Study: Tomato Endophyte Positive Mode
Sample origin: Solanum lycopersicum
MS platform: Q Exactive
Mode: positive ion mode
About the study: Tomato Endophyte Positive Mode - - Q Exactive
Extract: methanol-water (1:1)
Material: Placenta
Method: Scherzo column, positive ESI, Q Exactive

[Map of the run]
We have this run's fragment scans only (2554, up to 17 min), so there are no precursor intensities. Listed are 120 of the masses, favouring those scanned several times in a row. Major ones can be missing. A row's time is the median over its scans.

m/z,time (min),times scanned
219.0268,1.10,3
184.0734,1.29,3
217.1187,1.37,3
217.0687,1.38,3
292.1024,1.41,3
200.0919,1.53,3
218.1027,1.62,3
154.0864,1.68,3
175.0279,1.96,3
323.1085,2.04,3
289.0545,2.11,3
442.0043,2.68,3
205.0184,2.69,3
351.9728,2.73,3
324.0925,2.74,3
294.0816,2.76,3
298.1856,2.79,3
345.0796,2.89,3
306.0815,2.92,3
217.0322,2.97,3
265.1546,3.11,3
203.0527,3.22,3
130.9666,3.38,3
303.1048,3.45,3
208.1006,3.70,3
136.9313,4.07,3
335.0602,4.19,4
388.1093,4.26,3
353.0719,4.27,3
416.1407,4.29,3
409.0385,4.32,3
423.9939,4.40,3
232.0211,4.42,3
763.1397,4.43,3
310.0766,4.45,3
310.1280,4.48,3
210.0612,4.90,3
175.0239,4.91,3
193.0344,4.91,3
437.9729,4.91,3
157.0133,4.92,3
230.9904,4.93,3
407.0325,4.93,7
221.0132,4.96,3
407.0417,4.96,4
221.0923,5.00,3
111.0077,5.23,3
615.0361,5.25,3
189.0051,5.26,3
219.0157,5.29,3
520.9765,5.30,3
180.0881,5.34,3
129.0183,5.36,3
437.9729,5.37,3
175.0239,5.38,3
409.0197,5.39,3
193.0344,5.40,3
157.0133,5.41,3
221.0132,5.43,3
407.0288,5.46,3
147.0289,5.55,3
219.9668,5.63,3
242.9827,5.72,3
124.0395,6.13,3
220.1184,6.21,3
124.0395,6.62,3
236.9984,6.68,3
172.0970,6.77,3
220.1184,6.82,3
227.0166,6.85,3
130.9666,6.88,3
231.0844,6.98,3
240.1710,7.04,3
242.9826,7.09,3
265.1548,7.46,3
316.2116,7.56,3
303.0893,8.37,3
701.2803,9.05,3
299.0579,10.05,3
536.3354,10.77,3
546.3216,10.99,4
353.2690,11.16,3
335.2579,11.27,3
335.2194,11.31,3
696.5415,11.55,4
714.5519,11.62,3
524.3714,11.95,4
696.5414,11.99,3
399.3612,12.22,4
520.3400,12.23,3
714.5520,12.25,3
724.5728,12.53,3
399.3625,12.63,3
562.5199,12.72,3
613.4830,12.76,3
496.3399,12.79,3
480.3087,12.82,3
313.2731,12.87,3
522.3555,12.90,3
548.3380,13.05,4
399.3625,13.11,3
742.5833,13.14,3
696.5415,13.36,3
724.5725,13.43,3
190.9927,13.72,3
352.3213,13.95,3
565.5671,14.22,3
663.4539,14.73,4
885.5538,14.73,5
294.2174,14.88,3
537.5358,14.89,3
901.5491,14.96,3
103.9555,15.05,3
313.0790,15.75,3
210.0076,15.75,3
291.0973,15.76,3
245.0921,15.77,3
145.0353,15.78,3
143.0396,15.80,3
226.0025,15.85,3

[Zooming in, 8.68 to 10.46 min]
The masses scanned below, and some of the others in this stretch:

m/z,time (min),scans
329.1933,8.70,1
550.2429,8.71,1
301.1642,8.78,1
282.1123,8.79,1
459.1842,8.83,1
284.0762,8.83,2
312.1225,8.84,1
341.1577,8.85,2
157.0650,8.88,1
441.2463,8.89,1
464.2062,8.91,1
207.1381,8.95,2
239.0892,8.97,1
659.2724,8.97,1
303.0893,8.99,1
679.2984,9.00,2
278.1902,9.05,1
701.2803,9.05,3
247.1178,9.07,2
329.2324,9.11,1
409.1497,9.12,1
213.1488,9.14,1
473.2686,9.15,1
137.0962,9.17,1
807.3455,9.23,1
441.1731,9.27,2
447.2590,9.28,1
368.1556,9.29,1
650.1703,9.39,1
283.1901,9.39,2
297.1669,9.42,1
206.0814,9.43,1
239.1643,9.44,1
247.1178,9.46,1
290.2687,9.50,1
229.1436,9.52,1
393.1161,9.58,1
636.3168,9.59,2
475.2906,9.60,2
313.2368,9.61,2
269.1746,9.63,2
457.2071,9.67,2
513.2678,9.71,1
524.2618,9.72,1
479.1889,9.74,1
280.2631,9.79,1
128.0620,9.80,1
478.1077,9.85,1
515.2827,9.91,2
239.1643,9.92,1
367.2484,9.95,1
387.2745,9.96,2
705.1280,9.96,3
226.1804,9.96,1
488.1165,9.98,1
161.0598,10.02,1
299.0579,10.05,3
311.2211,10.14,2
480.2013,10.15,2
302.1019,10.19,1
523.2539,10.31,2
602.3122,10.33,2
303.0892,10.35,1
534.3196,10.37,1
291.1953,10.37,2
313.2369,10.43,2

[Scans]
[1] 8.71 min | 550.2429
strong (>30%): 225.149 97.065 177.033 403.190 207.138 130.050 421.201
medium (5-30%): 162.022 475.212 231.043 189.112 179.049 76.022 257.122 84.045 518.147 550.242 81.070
Likely formula C23H39N3O10S ([M+H]+, ion C23H40N3O10S+).
Fragment ions:
550.242 = precursor
475.212 = C21H35N2O8S+ (C2H5NO2 lost)
421.201 = C18H33N2O7S+ (C5H7NO3 lost)
403.190 = C18H31N2O6S+ (C5H9NO4 lost)
257.122 = C9H21O8+
231.043 = C8H11N2O4S+
225.149 = C13H21O3+
207.138 = C13H19O2+
189.112 = C9H17O4+
162.022 = C5H8NO3S+
130.050 = C5H8NO3+
97.065 = C6H9O+
84.045 = C4H6NO+
81.070 = C6H9+
76.022 = C2H6NS+

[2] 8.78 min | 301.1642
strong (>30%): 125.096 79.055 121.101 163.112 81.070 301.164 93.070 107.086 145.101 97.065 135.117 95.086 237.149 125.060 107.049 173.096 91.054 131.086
Tentative composition C15H25O6+.
Fragment ions:
301.164 = precursor
237.149 = C14H21O3+ (CH2O2 + H2O lost)
173.096 = C12H13O+
163.112 = C11H15O+ (C4H10O5 lost)
145.101 = C11H13+
135.117 = C10H15+ (C5H10O6 lost)
131.086 = C10H11+
125.096 = C8H13O+ (C7H12O5 lost)
125.060 = C7H9O2+ (C8H16O4 lost)
121.101 = C9H13+ (C6H12O6 lost)
107.086 = C8H11+ (C7H14O6 lost)
107.049 = C7H7O+ (C8H18O5 lost)
97.065 = C6H9O+
95.086 = C7H11+
93.070 = C7H9+
91.054 = C7H7+
81.070 = C6H9+
79.055 = C6H7+

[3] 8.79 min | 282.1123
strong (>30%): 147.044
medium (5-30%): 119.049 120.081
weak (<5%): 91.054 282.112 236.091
The ion is C17H16NO3+.
Fragment ions:
282.112 = precursor
147.044 = C9H7O2+ (C8H9NO lost)
120.081 = C8H10N+ (C9H6O3 lost)
119.049 = C8H7O+ (C9H9NO2 lost)

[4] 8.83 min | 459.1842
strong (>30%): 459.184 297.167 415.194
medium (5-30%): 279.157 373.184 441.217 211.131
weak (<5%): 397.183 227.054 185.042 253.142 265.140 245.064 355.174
Likely formula C19H32O11 ([M+Na]+, ion C19H32NaO11+).
Fragment ions:
459.184 = precursor
415.194 = C18H32NaO9+ (CO2 lost)
397.183 = C18H30NaO8+ (CH2O3 lost)
373.184 = C16H30NaO8+ (C3H2O3 lost)
297.167 = C14H26NaO5+ (C5H6O6 lost)
279.157 = C14H24NaO4+ (C5H8O7 lost)
227.054 = C8H12NaO6+
211.131 = C10H20NaO3+

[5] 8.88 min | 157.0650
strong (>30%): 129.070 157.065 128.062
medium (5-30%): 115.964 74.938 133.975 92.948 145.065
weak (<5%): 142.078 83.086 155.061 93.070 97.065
The ion is C11H9O+.
Fragment ions:
129.070 = C10H9+ (CO lost)
128.062 = C10H8+•
Structure candidates for C11H8O [M+H]+, most likely first:
0.18 1-Naphthaldehyde, O=Cc1cccc2ccccc12
0.15 2-Naphthaldehyde, O=Cc1ccc2ccccc2c1
0.67 other

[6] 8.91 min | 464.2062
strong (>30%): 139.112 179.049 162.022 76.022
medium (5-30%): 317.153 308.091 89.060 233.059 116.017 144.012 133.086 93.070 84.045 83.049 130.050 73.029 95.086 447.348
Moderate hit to 4-hydroxynonenal glutathione, CCCCCC(O)C(CC=O)SCC(NC(=O)CCC(N)C(=O)O)C(=O)NCC(=O)O; C19H33N3O8S as [M+H]+. The formula is firmer than the structure.
Fragment ions:
308.091 = C10H18N3O6S+ (C9H16O2 lost)
162.022 = C5H8NO3S+
139.112 = C9H15O+
130.050 = C5H8NO3+
116.017 = C4H6NOS+
84.045 = C4H6NO+
83.049 = C5H7O+
76.022 = C2H6NS+

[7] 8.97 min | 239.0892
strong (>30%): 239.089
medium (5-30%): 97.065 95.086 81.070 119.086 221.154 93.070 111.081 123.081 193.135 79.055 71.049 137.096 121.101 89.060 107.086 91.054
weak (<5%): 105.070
Likely formula C10H16O5 ([M+Na]+, ion C10H16NaO5+).
Fragment ions:
239.089 = precursor
137.096 = C9H13O+ (CH3NaO4 lost)
123.081 = C8H11O+ (C2H5NaO4 lost)
121.101 = C9H13+ (CH3NaO5 lost)
119.086 = C9H11+
111.081 = C7H11O+ (C3H5NaO4 lost)
107.086 = C8H11+ (C2H5NaO5 lost)
105.070 = C8H9+
97.065 = C6H9O+ (C4H7NaO4 lost)
95.086 = C7H11+ (C3H5NaO5 lost)
93.070 = C7H9+ (C3H7NaO5 lost)
91.054 = C7H7+
89.060 = C4H9O2+ (C6H7NaO3 lost)
81.070 = C6H9+ (C4H7NaO5 lost)
79.055 = C6H7+ (C4H9NaO5 lost)
71.049 = C4H7O+ (C6H9NaO4 lost)

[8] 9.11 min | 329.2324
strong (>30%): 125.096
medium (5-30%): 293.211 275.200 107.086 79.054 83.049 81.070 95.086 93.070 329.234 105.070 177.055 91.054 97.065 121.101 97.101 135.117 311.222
The ion is C18H33O5+.
Fragment ions:
329.234 = precursor
311.222 = C18H31O4+ (H2O lost)
293.211 = C18H29O3+ (2 H2O lost)
275.200 = C18H27O2+ (3 H2O lost)
135.117 = C10H15+ (C8H18O5 lost)
125.096 = C8H13O+
121.101 = C9H13+
107.086 = C8H11+
105.070 = C8H9+
97.101 = C7H13+
97.065 = C6H9O+
95.086 = C7H11+
93.070 = C7H9+
91.054 = C7H7+
83.049 = C5H7O+
81.070 = C6H9+
79.054 = C6H7+

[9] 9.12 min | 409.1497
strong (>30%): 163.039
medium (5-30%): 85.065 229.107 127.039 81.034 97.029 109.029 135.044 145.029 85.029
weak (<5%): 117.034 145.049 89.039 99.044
The ion is C20H25O9+.
Fragment ions:
229.107 = C11H17O5+ (C9H8O4 lost)
163.039 = C9H7O3+
145.029 = C9H5O2+
135.044 = C8H7O2+
127.039 = C6H7O3+
117.034 = C8H5O+
109.029 = C6H5O2+
97.029 = C5H5O2+
85.065 = C5H9O+
85.029 = C4H5O2+
81.034 = C5H5O+

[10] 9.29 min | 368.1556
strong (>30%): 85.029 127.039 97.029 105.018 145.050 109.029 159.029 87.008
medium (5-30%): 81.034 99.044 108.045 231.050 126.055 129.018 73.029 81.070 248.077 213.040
The ion is C14H26NO10+.
Fragment ions:
248.077 = C9H14NO7+ (C5H12O3 lost)
159.029 = C6H7O5+
145.050 = C6H9O4+
129.018 = C5H5O4+
127.039 = C6H7O3+
109.029 = C6H5O2+
105.018 = C3H5O4+
99.044 = C5H7O2+
97.029 = C5H5O2+
87.008 = C3H3O3+
85.029 = C4H5O2+
81.070 = C6H9+
81.034 = C5H5O+
73.029 = C3H5O2+

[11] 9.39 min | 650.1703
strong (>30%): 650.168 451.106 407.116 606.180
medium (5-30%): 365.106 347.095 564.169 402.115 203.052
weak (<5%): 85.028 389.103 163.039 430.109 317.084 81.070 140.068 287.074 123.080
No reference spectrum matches. Formula: undetermined. Losses from the precursor: CO2 to 606.180, C3H2O3 to 564.169.

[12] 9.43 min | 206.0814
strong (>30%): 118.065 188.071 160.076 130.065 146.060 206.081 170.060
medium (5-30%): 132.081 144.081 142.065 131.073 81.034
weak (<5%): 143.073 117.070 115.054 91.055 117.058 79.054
[M+H]+ of Indolelactic acid (C11H11NO3); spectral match. OC(Cc1c[nH]c2ccccc12)C(=O)O.
Fragment ions:
206.081 = precursor
188.071 = C11H10NO2+ (H2O lost)
170.060 = C11H8NO+ (2 H2O lost)
160.076 = C10H10NO+ (CH2O2 lost)
146.060 = C9H8NO+ (C2H4O2 lost)
144.081 = C10H10N+ (CH2O3 lost)
142.065 = C10H8N+ (CH2O2 + H2O lost)
132.081 = C9H10N+ (*Cc1c[nH]c2ccccc12)
130.065 = C9H8N+ indolylmethyl (quinolinium)
118.065 = C8H8N+ (*c1c[nH]c2ccccc12)
115.054 = C9H7+ (C2H5NO3 lost)

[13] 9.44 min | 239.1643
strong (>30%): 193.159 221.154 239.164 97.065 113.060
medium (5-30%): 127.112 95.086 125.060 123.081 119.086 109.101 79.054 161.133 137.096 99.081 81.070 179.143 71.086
Level 3: related to the [M+H-H2O]+ ion of 2-(6-hydroxy-6-methyloctyl)-2H-furan-5-one, CCC(C)(O)CCCCCC1C=CC(=O)O1, with +CH2O (+30.0106 Da). That gives C14H23O3+. Treat the relationship as a lead only.
Fragment ions:
239.164 = precursor
221.154 = C14H21O2+ (H2O lost)
193.159 = C13H21O+ (CH2O2 lost)
179.143 = C12H19O+ (C2H4O2 lost)
137.096 = C9H13O+ (C5H10O2 lost)
127.112 = C8H15O+ (C6H8O2 lost)
125.060 = C7H9O2+ (C7H14O lost)
123.081 = C8H11O+ (C6H12O2 lost)
119.086 = C9H11+ (C5H12O3 lost)
113.060 = C6H9O2+ (C8H14O lost)
109.101 = C8H13+ (C6H10O3 lost)
99.081 = C6H11O+ (C8H12O2 lost)
97.065 = C6H9O+ (C8H14O2 lost)
95.086 = C7H11+ (C7H12O3 lost)
81.070 = C6H9+ (C8H14O3 lost)
79.054 = C6H7+ (C8H16O3 lost)

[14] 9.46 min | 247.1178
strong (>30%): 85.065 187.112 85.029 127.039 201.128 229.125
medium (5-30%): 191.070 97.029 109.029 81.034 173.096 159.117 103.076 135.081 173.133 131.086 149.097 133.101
Tentative composition C11H19O6+.
Fragment ions:
149.097 = C10H13O+
135.081 = C9H11O+
133.101 = C10H13+
131.086 = C10H11+
127.039 = C6H7O3+ (C5H12O3 lost)
109.029 = C6H5O2+
103.076 = C5H11O2+ (C6H8O4 lost)
97.029 = C5H5O2+ (C6H14O4 lost)
85.065 = C5H9O+ (C6H10O5 lost)
85.029 = C4H5O2+ (C7H14O4 lost)
81.034 = C5H5O+ (C6H14O5 lost)

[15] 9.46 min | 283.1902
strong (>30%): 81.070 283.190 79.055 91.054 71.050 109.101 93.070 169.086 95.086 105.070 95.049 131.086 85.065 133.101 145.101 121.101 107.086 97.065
The ion is C16H27O4+.
Fragment ions:
283.190 = precursor
169.086 = C9H13O3+ (C7H14O lost)
145.101 = C11H13+
133.101 = C10H13+ (C6H14O4 lost)
131.086 = C10H11+
121.101 = C9H13+ (C7H14O4 lost)
109.101 = C8H13+ (C8H14O4 lost)
107.086 = C8H11+ (C8H16O4 lost)
105.070 = C8H9+ (C8H18O4 lost)
97.065 = C6H9O+ (C10H18O3 lost)
95.086 = C7H11+ (C9H16O4 lost)
95.049 = C6H7O+ (C10H20O3 lost)
93.070 = C7H9+ (C9H18O4 lost)
91.054 = C7H7+ (C9H20O4 lost)
85.065 = C5H9O+ (C11H18O3 lost)
81.070 = C6H9+
79.055 = C6H7+
71.050 = C4H7O+

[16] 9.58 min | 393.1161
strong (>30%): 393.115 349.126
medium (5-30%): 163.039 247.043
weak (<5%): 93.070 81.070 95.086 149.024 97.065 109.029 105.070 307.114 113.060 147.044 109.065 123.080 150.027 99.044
Likely formula C17H22O9 ([M+Na]+, ion C17H22NaO9+).
Fragment ions:
393.115 = precursor
349.126 = C16H22NaO7+ (CO2 lost)
307.114 = C14H20NaO6+ (C3H2O3 lost)
247.043 = C7H12NaO8+ (C10H10O lost)
163.039 = C9H7O3+
149.024 = C8H5O3+
147.044 = C9H7O2+
123.080 = C8H11O+
113.060 = C6H9O2+
109.065 = C7H9O+
109.029 = C6H5O2+
105.070 = C8H9+
99.044 = C5H7O2+
97.065 = C6H9O+
95.086 = C7H11+
93.070 = C7H9+
81.070 = C6H9+
Structure candidates for C17H22O9 [M+Na]+, most likely first:
0.13 O=C(O)CC(=O)OCC1OC(OCCc2ccccc2)C(O)C(O)C1O (in silico)
0.87 other

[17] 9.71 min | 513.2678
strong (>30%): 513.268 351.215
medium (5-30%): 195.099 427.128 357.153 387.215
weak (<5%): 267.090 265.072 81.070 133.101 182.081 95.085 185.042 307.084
Likely formula C24H42O10 ([M+Na]+, ion C24H42NaO10+).
Fragment ions:
513.268 = precursor
357.153 = C15H26NaO8+ (C9H16O2 lost)
351.215 = C18H32NaO5+ (C6H10O5 lost)
195.099 = C9H16NaO3+

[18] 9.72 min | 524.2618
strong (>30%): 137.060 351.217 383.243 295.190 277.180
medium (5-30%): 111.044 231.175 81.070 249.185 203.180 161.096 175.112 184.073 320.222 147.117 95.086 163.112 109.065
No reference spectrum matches. Ranked ion formulas (unconfirmed): C23H43NO10P+, score 0.43; C28H39NNaO7+, score 0.11. Losses from the precursor: C2H8NO4P to 383.243. Small ions: 163.112 C11H15O+, 147.117 C11H15+, 111.044 C6H7O2+, 109.065 C7H9O+, 95.086 C7H11+, 81.070 C6H9+.

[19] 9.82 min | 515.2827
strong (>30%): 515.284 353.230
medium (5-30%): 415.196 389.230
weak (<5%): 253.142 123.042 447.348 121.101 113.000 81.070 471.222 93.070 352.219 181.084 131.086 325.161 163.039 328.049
Tentative composition C24H44NaO10+.
Fragment ions:
515.284 = precursor
415.196 = C18H32NaO9+ (C6H12O lost)
353.230 = C18H34NaO5+ (C6H10O5 lost)
253.142 = C12H22NaO4+
123.042 = C5H8NaO2+

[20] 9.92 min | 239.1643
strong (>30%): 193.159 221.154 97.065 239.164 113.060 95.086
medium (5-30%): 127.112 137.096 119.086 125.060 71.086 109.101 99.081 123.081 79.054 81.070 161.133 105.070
Level 3: related to the [M+H-H2O]+ ion of 2-(6-hydroxy-6-methyloctyl)-2H-furan-5-one, CCC(C)(O)CCCCCC1C=CC(=O)O1, with +CH2O (+30.0106 Da). That gives C14H23O3+. The link is tentative.
Fragment ions:
239.164 = precursor
221.154 = C14H21O2+ (H2O lost)
193.159 = C13H21O+ (CH2O2 lost)
137.096 = C9H13O+ (C5H10O2 lost)
127.112 = C8H15O+ (C6H8O2 lost)
125.060 = C7H9O2+ (C7H14O lost)
123.081 = C8H11O+ (C6H12O2 lost)
119.086 = C9H11+ (C5H12O3 lost)
113.060 = C6H9O2+ (C8H14O lost)
109.101 = C8H13+ (C6H10O3 lost)
105.070 = C8H9+ (C6H14O3 lost)
99.081 = C6H11O+ (C8H12O2 lost)
97.065 = C6H9O+ (C8H14O2 lost)
95.086 = C7H11+ (C7H12O3 lost)
81.070 = C6H9+ (C8H14O3 lost)
79.054 = C6H7+ (C8H16O3 lost)

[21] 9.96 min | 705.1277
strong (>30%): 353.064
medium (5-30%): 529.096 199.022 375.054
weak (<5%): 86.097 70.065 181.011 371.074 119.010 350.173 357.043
The ion is C29H30NaO19+. Likely class: Flavonoids.
Fragment ions:
529.096 = C23H22NaO13+ (C6H8O6 lost)
375.054 = C12H16NaO12+
353.064 = C17H14NaO7+
199.022 = C6H8NaO6+

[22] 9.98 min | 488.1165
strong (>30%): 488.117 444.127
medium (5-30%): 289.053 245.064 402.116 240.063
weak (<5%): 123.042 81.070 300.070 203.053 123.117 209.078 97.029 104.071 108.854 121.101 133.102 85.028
Likely formula C21H23NO11 ([M+Na]+, ion C21H23NNaO11+).
Fragment ions:
488.117 = precursor
444.127 = C20H23NNaO9+ (CO2 lost)
402.116 = C18H21NNaO8+ (C3H2O3 lost)
289.053 = C9H14NaO9+ (C12H9NO2 lost)
245.064 = C8H14NaO7+
240.063 = C12H11NNaO3+
123.042 = C5H8NaO2+
81.070 = C6H9+

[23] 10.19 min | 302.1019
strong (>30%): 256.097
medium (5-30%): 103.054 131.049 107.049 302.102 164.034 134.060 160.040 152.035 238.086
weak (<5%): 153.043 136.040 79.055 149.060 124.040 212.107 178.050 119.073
Likely formula C16H15NO5 ([M+H]+, ion C16H16NO5+). Likely class: Carboxylic acids and derivatives.
Fragment ions:
302.102 = precursor
256.097 = C15H14NO3+ (CH2O2 lost)
238.086 = C15H12NO2+ (CH2O2 + H2O lost)
164.034 = C8H6NO3+ (C8H10O2 lost)
160.040 = C9H6NO2+ (C7H10O3 lost)
152.035 = C7H6NO3+ (C9H10O2 lost)
136.040 = C7H6NO2+ (C9H10O3 lost)
134.060 = C8H8NO+ (C8H8O4 lost)
131.049 = C9H7O+ (C7H9NO4 lost)
107.049 = C7H7O+ (C9H9NO4 lost)
103.054 = C8H7+ (C8H9NO5 lost)
Structure candidates for C16H15NO5 [M+H]+, most likely first:
0.14 O=C(O)c1ccc(O)c(NC(Cc2ccccc2)C(=O)O)c1
0.86 other

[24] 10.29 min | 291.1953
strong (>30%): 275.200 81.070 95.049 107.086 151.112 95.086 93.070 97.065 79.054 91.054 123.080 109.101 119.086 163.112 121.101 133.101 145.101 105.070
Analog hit: FA 18:3;O2 | [M+H-H2O]+ | delta -2.0157 | -H2. That gives C18H27O3+. The scaffold is a hypothesis.
Fragment ions:
163.112 = C11H15O+ (C7H12O2 lost)
151.112 = C10H15O+ (C8H12O2 lost)
145.101 = C11H13+ (C7H14O3 lost)
133.101 = C10H13+ (C8H14O3 lost)
123.080 = C8H11O+ (C10H16O2 lost)
121.101 = C9H13+ (C9H14O3 lost)
119.086 = C9H11+ (C9H16O3 lost)
109.101 = C8H13+ (C10H14O3 lost)
107.086 = C8H11+ (C10H16O3 lost)
105.070 = C8H9+ (C10H18O3 lost)
97.065 = C6H9O+ (C12H18O2 lost)
95.086 = C7H11+ (C11H16O3 lost)
95.049 = C6H7O+ (C12H20O2 lost)
93.070 = C7H9+ (C11H18O3 lost)
91.054 = C7H7+
81.070 = C6H9+
79.054 = C6H7+

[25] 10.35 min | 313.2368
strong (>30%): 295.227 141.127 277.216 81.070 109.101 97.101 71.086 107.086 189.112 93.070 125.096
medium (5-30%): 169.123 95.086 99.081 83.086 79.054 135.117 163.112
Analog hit: 8-hydroxy-8-(3-octyloxiran-2-yl)octanoic acid | CCCCCCCCC1OC1C(O)CCCCCCC(=O)O | [M+H-H2O]+ | delta +15.9949 | +O. That gives C18H33O4+. The link is tentative.
Fragment ions:
295.227 = C18H31O3+ (H2O lost)
277.216 = C18H29O2+ (2 H2O lost)
163.112 = C11H15O+
141.127 = C9H17O+ (C9H16O3 lost)
135.117 = C10H15+ (C8H18O4 lost)
125.096 = C8H13O+ (C10H20O3 lost)
109.101 = C8H13+
107.086 = C8H11+
99.081 = C6H11O+
97.101 = C7H13+
95.086 = C7H11+
93.070 = C7H9+
83.086 = C6H11+
81.070 = C6H9+
79.054 = C6H7+
71.086 = C5H11+

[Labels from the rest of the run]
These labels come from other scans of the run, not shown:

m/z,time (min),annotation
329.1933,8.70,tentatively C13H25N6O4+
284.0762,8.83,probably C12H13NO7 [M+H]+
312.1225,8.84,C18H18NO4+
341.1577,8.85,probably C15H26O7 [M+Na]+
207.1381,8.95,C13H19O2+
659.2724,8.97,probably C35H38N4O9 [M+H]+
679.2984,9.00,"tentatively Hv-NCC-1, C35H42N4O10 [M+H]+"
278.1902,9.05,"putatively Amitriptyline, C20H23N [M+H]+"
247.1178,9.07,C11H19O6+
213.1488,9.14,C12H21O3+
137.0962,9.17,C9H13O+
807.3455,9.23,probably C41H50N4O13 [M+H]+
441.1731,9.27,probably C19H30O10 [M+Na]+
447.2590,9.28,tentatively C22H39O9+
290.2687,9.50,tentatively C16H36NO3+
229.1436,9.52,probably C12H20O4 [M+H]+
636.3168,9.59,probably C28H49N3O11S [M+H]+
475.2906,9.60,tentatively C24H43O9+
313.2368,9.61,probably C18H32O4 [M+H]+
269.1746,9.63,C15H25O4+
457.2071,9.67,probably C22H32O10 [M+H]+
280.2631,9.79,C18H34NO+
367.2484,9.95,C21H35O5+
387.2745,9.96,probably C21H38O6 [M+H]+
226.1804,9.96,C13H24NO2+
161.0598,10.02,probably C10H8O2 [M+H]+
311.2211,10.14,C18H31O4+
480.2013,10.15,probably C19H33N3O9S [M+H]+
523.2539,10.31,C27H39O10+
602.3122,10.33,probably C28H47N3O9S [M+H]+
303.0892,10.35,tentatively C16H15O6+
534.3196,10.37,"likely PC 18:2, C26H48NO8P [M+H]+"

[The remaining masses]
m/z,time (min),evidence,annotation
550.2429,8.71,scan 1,probably C23H39N3O10S [M+H]+
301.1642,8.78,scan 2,tentatively C15H25O6+
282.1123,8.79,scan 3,C17H16NO3+
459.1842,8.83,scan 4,probably C19H32O11 [M+Na]+
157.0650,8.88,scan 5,C11H9O+
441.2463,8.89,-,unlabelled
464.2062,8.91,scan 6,"tentatively 4-hydroxynonenal glutathione or an isomer, C19H33N3O8S [M+H]+"
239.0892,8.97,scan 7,probably C10H16O5 [M+Na]+
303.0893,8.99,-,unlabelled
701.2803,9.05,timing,probably [M+Na]+ of the molecule that gives 679.2984 (tentatively Hv-NCC-1)
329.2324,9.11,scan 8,C18H33O5+
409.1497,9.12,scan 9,C20H25O9+
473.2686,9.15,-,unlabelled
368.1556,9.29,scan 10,C14H26NO10+
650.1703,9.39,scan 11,unlabelled
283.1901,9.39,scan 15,C16H27O4+
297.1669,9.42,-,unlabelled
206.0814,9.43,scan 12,"putatively Indolelactic acid, C11H11NO3 [M+H]+"
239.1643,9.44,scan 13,C14H23O3+
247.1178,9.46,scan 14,tentatively C11H19O6+
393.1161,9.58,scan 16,probably C17H22O9 [M+Na]+
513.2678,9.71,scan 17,probably C24H42O10 [M+Na]+
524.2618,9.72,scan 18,unlabelled
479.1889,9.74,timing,probably [M+Na]+ of the molecule that gives 457.2071 (C22H32O10)
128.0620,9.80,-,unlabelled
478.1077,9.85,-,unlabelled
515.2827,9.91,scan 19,tentatively C24H44NaO10+
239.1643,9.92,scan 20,C14H23O3+
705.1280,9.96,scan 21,C29H30NaO19+
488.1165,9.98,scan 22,probably C21H23NO11 [M+Na]+
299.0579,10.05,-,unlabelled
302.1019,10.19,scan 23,probably C16H15NO5 [M+H]+
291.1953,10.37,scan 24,C18H27O3+
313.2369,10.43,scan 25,C18H33O4+

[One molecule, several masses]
- At 9.00 min, 2 masses probably come from one molecule, tentatively Hv-NCC-1 (C35H42N4O10): 679.2984 [M+H]+ and 701.2803 [M+Na]+.
- At 9.67 min, 2 masses probably come from one molecule, C22H32O10: 457.2071 [M+H]+ and 479.1889 [M+Na]+.